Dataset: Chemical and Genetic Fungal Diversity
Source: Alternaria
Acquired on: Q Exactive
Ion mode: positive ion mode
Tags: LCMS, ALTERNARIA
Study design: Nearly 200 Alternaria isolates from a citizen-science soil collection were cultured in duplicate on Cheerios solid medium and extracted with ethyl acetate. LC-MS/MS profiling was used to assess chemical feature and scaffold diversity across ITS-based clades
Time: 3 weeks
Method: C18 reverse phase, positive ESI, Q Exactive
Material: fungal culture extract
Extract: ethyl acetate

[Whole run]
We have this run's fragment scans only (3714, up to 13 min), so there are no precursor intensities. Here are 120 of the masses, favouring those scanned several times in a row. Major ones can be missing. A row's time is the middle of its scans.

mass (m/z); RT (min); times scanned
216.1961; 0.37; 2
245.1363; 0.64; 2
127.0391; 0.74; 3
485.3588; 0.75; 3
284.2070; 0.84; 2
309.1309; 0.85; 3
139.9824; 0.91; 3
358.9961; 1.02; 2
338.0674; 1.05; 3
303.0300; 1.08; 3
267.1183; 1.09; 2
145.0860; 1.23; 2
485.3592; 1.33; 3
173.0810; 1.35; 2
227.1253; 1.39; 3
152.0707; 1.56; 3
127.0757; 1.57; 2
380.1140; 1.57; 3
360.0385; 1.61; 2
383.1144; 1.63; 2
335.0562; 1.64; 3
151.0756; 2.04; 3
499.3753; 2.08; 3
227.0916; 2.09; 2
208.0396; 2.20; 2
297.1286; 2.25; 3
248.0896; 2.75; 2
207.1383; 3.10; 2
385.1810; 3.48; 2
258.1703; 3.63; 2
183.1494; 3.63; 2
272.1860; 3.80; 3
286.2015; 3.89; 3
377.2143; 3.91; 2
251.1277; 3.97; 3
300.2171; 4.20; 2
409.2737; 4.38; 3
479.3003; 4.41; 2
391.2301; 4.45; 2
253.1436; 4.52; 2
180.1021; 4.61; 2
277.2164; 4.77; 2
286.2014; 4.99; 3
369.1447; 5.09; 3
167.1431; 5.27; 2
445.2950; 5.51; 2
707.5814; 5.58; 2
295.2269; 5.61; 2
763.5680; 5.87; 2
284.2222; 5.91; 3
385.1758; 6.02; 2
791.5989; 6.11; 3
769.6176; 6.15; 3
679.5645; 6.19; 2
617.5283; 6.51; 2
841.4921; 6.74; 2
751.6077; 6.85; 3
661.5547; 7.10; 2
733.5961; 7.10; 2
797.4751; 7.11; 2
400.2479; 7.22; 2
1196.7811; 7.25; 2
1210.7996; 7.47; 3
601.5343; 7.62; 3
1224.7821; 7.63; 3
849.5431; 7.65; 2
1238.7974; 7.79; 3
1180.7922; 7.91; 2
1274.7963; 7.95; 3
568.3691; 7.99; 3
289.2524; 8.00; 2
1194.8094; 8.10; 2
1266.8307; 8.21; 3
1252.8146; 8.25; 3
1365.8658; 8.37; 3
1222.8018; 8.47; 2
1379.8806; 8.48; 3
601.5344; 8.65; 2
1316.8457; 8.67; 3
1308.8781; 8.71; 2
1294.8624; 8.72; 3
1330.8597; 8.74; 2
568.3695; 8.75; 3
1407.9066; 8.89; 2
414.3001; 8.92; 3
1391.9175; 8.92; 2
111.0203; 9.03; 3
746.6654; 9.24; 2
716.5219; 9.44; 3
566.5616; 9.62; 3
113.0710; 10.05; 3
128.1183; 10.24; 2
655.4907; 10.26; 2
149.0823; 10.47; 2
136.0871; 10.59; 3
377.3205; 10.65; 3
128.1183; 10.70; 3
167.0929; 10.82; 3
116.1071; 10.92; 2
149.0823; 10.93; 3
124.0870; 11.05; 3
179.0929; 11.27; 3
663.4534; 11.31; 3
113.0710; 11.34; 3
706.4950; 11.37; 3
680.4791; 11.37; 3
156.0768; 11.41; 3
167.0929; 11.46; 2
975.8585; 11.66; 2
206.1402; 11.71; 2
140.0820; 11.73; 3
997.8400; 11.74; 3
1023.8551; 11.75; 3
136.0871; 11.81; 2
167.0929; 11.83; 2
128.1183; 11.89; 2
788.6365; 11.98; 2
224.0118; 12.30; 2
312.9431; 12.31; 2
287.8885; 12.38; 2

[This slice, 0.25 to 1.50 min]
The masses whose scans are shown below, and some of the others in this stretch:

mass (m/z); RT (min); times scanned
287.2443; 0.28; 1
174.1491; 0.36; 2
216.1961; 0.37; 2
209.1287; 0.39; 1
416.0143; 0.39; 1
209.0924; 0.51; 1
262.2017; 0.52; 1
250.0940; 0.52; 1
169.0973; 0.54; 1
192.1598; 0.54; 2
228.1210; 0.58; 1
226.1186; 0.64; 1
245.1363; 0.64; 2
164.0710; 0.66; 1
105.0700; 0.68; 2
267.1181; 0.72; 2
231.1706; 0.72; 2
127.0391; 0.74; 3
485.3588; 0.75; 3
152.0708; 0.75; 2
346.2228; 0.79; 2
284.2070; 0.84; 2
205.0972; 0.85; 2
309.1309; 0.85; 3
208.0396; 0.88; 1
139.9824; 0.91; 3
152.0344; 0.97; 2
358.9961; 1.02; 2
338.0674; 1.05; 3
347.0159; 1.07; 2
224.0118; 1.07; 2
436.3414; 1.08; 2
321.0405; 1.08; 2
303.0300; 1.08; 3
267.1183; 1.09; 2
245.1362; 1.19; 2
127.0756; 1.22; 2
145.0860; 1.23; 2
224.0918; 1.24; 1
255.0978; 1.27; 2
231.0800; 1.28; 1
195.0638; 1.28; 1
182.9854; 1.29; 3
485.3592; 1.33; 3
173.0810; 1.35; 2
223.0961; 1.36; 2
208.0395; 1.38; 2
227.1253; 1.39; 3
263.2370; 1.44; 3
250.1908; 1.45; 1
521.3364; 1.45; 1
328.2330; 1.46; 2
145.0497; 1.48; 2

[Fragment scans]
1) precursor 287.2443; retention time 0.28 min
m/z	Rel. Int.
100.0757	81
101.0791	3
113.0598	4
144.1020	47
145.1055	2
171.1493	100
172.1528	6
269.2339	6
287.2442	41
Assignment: Likely N1,N12-Diacetylspermine, CC(=O)NCCCNCCCCNCCCNC(C)=O (C14H30N4O2, [M+H]+). (p = 0.71). Class: Carboximidic acids and derivatives.
Ranked candidates for C14H30N4O2 [M+H]+: 71% N1,N12-Diacetylspermine, CC(=O)NCCCNCCCCNCCCNC(C)=O; 29% something else

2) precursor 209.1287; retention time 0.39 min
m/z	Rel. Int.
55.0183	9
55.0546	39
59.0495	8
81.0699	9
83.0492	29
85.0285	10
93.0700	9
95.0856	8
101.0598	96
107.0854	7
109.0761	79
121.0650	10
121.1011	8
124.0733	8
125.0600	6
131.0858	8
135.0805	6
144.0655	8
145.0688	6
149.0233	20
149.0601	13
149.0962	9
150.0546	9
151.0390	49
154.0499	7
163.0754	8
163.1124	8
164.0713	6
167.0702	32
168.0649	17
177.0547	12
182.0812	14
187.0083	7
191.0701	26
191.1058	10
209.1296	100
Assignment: Ion formula probably C11H17N2O2+. (p = 0.82)

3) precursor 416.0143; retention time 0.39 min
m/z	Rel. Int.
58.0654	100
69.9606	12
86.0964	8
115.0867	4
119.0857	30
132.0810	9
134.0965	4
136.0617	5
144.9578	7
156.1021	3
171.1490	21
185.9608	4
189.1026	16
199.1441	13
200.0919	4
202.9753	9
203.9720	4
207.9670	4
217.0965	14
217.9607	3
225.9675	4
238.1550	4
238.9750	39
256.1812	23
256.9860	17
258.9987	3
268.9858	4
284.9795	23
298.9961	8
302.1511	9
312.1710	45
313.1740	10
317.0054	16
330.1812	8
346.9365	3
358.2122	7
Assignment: Likely inorganic or metal-containing ion. A better scan would help confirm this. (p = 0.78)

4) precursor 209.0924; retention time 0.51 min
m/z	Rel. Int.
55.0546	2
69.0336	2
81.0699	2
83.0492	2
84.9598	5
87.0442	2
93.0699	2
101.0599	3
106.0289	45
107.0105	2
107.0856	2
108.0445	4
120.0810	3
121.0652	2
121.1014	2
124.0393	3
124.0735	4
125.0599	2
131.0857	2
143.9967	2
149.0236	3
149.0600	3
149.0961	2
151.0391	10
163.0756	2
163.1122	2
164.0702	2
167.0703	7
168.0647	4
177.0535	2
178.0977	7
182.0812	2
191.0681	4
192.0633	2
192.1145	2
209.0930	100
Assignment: Ion C10H13N2O3+, likely [M+H]+ of C10H12N2O3; structure open. (p = 0.83)

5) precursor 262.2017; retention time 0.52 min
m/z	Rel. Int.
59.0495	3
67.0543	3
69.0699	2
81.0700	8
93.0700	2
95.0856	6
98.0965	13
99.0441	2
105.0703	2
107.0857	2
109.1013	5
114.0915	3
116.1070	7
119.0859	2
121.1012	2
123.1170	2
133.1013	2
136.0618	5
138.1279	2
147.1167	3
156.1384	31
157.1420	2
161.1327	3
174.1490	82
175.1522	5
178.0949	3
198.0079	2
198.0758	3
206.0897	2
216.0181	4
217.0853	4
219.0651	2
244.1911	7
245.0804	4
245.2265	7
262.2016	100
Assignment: Ion C13H28NO4+, likely [M+H]+ of C13H27NO4; structure open. (p = 0.71)

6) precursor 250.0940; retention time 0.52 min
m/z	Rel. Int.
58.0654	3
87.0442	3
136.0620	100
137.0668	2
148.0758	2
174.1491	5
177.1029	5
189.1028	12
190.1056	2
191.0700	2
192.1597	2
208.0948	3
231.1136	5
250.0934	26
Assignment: Ion C10H12N5O3+, likely [M+H]+ of C10H11N5O3; structure open. (p = 0.73)

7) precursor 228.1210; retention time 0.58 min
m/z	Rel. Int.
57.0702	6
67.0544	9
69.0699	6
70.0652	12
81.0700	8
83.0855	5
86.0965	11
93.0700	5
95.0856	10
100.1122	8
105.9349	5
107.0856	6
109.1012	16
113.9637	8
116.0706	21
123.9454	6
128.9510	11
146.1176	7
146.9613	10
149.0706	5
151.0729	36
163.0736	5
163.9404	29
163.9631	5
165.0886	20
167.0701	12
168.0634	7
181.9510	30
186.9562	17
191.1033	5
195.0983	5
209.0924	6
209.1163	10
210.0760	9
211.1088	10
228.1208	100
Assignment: Small ions: 146.1176 C7H16NO2+, 116.0706 C5H10NO2+, 100.1122 C6H14N+, 86.0965 C5H12N+, 70.0652 C4H8N+. Commonly read as 86.0965 (leucine or isoleucine immonium), 70.0652 (proline immonium), though other structures fit.

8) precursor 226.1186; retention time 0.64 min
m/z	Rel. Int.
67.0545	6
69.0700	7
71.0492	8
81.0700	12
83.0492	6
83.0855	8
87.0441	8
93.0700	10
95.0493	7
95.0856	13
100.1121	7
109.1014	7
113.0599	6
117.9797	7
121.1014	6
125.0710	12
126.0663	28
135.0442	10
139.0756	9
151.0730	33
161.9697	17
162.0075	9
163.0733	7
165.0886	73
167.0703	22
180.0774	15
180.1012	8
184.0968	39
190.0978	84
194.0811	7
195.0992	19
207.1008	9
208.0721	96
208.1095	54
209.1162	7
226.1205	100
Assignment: Mass differences fit 2 H2O to 190.0978, C2H6O to 180.0774. Small ions: 126.0663 C5H8N3O+, 125.0710 C6H9N2O+, 95.0856 C7H11+, 93.0700 C7H9+, 81.0700 C6H9+.

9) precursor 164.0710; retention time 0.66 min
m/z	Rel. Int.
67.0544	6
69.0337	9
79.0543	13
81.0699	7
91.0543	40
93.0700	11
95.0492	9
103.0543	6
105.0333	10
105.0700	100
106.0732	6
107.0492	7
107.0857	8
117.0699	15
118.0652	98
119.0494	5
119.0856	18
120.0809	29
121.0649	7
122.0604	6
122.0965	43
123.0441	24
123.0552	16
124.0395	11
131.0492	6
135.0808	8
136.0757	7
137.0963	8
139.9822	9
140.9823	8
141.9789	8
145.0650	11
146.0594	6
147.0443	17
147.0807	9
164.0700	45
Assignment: Mass differences fit NH3 to 147.0443, CO2 to 120.0809, CH2O2 to 118.0652. Fragment formulas: 118.0652 C8H8N+, 105.0700 C8H9+. Ion formula probably C9H10NO2+. (p = 0.78)

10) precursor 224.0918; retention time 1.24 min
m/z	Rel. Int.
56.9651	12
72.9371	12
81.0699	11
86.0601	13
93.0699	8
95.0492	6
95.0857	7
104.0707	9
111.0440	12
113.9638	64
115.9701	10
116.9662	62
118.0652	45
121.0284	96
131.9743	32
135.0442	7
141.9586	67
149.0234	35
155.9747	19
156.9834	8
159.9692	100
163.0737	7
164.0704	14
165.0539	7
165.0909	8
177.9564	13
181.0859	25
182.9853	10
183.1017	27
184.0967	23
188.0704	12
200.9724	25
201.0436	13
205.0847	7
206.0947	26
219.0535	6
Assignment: Mass differences fit 2 H2O to 188.0704, HNCO to 181.0859, C2H4O2 to 164.0704. Small ions: 118.0652 C8H8N+, 111.0440 C6H7O2+, 104.0707 C4H10NO2+, 86.0601 C4H8NO+, 81.0699 C6H9+.

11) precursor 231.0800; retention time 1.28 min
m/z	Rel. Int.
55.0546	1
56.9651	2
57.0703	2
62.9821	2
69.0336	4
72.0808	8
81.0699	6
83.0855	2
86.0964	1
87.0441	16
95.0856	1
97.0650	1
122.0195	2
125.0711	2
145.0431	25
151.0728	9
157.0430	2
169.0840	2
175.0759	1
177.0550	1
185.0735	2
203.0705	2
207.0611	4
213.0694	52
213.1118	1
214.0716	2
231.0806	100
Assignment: Mass differences fit H2O to 213.0694. Ion C9H15N2O3S+, likely [M+H]+ of C9H14N2O3S; structure open. (p = 0.79).
Ranked candidates for C9H14N2O3S [M+H]+: 38% Norbiotin, O=C(O)CCCC1SCC2NC(=O)NC21; 62% something else

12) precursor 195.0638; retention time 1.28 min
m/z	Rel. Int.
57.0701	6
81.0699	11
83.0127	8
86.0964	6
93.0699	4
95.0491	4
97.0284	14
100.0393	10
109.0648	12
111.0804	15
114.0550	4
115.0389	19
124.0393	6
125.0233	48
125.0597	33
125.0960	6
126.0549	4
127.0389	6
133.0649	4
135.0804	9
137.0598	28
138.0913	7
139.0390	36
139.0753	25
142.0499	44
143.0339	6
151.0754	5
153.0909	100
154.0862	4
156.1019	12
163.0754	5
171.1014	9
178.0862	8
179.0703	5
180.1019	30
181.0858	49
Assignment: Small ions: 139.0390 C7H7O3+, 125.0597 C7H9O2+, 125.0233 C6H5O3+, 115.0389 C5H7O3+, 111.0804 C7H11O+.

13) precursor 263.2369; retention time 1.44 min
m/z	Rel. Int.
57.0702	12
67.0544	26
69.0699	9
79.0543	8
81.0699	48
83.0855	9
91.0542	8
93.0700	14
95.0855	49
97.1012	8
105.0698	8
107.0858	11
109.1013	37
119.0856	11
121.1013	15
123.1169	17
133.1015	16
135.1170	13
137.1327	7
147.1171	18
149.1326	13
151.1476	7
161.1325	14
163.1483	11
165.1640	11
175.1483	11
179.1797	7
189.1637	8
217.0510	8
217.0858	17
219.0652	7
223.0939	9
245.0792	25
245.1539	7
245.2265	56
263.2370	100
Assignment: Mass differences fit H2O to 245.2265. Assigned product ions: 245.2265 C18H29+, 95.0855 C7H11+, 81.0699 C6H9+. The ion is C18H31O+. (p = 1.00) Class: Fatty Acyls.

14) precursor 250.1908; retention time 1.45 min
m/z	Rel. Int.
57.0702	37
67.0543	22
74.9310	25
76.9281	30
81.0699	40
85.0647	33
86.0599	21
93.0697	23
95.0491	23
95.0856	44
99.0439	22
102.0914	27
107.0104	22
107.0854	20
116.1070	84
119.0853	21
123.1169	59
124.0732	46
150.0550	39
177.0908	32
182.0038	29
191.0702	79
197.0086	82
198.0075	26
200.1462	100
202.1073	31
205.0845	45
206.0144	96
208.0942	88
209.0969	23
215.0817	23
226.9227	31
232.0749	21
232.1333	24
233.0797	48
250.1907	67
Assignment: Small ions: 116.1070 C6H14NO+, 95.0856 C7H11+, 85.0647 C5H9O+, 81.0699 C6H9+, 57.0702 C4H9+.

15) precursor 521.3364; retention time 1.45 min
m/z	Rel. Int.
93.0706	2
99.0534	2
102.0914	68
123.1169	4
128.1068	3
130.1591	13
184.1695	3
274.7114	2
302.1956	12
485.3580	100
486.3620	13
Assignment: Small ions: 130.1591 C8H20N+, 102.0914 C5H12NO+.

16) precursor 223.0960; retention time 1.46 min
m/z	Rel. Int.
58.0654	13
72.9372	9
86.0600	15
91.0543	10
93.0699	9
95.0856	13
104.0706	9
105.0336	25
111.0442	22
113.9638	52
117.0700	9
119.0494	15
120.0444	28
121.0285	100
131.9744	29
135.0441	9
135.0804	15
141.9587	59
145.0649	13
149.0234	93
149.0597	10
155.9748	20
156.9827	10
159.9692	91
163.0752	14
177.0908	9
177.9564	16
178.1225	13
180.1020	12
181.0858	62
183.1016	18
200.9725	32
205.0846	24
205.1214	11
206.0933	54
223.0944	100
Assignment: Mass differences fit H2O to 205.0846, C2H2O to 181.0858, C2H4O2 to 163.0752. Small ions: 135.0804 C9H11O+, 111.0442 C6H7O2+, 95.0856 C7H11+, 86.0600 C4H8NO+, 58.0654 C3H8N+.

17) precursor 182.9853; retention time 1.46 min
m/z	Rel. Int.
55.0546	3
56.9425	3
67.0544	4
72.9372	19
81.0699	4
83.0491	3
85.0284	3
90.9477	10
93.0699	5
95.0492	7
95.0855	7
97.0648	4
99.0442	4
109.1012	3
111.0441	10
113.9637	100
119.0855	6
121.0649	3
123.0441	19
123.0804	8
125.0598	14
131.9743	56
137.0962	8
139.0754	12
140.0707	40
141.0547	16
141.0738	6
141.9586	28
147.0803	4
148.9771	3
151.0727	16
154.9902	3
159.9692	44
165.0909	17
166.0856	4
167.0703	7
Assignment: Probably not a sample metabolite as such: iron adduct ion, FeC5H7N2O2+. A better scan would help confirm this. (p = 0.92)

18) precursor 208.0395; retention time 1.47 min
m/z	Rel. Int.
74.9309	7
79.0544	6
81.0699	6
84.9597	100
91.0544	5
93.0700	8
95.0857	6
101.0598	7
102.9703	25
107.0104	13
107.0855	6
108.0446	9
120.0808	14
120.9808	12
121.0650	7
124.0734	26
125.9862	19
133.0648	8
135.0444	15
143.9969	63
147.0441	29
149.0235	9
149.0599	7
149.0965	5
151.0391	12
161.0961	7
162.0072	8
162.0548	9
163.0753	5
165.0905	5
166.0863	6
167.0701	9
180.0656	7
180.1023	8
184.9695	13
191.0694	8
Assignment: Likely inorganic or metal-containing ion. A better scan would help confirm this. (p = 0.78)

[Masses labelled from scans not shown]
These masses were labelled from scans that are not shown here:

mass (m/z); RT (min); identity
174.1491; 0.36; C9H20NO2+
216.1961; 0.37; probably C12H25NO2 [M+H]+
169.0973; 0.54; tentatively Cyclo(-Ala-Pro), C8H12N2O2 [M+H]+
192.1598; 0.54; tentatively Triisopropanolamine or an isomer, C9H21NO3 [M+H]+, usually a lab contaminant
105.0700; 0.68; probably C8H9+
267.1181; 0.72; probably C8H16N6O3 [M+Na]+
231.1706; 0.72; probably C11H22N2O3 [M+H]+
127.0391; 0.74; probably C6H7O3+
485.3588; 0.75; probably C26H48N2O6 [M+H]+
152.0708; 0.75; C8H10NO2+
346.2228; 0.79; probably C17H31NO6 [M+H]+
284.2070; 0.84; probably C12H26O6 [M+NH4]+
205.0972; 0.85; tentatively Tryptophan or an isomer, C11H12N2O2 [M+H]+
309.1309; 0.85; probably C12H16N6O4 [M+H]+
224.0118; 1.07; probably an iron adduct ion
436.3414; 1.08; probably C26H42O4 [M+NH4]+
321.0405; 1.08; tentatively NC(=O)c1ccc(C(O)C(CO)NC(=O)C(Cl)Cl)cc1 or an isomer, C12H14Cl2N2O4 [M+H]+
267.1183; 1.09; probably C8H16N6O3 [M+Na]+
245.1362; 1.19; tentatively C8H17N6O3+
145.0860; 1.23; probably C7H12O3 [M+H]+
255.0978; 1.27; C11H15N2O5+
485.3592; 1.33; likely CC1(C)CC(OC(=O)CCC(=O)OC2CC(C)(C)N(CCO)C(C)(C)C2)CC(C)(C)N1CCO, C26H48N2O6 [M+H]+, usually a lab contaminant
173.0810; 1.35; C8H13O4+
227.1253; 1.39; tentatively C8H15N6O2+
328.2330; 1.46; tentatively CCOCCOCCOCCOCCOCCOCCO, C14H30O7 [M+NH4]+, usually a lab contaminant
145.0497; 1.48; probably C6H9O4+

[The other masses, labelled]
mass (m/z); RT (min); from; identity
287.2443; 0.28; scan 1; likely N1,N12-Diacetylspermine, C14H30N4O2 [M+H]+
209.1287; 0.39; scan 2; tentatively C11H17N2O2+
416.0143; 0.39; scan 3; probably an inorganic or metal-containing ion
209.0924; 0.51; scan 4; probably C10H12N2O3 [M+H]+
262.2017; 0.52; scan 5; probably C13H27NO4 [M+H]+
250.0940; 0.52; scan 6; probably C10H11N5O3 [M+H]+
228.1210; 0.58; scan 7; no label
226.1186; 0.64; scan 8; no label
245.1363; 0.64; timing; probably [M+H]+ of the molecule that gives 267.1181 (C8H16N6O3)
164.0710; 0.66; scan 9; tentatively C9H10NO2+
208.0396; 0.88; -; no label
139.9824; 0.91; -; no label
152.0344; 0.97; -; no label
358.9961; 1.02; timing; probably [M+K]+ of the molecule that gives 321.0405 (tentatively NC(=O)c1ccc(C(O)C(CO)NC(=O)C(Cl)Cl)cc1 or an isomer)
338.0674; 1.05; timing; probably [M+NH4]+ of the molecule that gives 321.0405 (tentatively NC(=O)c1ccc(C(O)C(CO)NC(=O)C(Cl)Cl)cc1 or an isomer)
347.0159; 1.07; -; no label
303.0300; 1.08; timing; probably [M+H-H2O]+ of the molecule that gives 321.0405 (tentatively NC(=O)c1ccc(C(O)C(CO)NC(=O)C(Cl)Cl)cc1 or an isomer)
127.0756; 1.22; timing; probably [M+H-H2O]+ of the molecule that gives 145.0860 (C7H12O3)
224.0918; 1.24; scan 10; no label
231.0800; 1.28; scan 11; probably C9H14N2O3S [M+H]+
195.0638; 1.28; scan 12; no label
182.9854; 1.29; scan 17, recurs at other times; probably an iron adduct ion (perhaps background, or a peak's tail)
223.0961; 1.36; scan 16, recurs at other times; no label (perhaps background, or a peak's tail)
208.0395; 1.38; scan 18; probably an inorganic or metal-containing ion
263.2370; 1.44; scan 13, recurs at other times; C18H31O+ (perhaps background, or a peak's tail)
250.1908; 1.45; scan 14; no label
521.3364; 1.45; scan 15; no label

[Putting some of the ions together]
- At 0.72 min, 2 masses probably come from one molecule, C8H16N6O3: 267.1181 [M+Na]+ and 245.1363 [M+H]+.
- At 1.08 min, 4 masses probably come from one molecule, tentatively NC(=O)c1ccc(C(O)C(CO)NC(=O)C(Cl)Cl)cc1 or an isomer (C12H14Cl2N2O4): 321.0405 [M+H]+, 338.0674 [M+NH4]+, 358.9961 [M+K]+ and 303.0300 [M+H-H2O]+.
- At 1.23 min, 2 masses probably come from one molecule, C7H12O3: 145.0860 [M+H]+ and 127.0756 [M+H-H2O]+.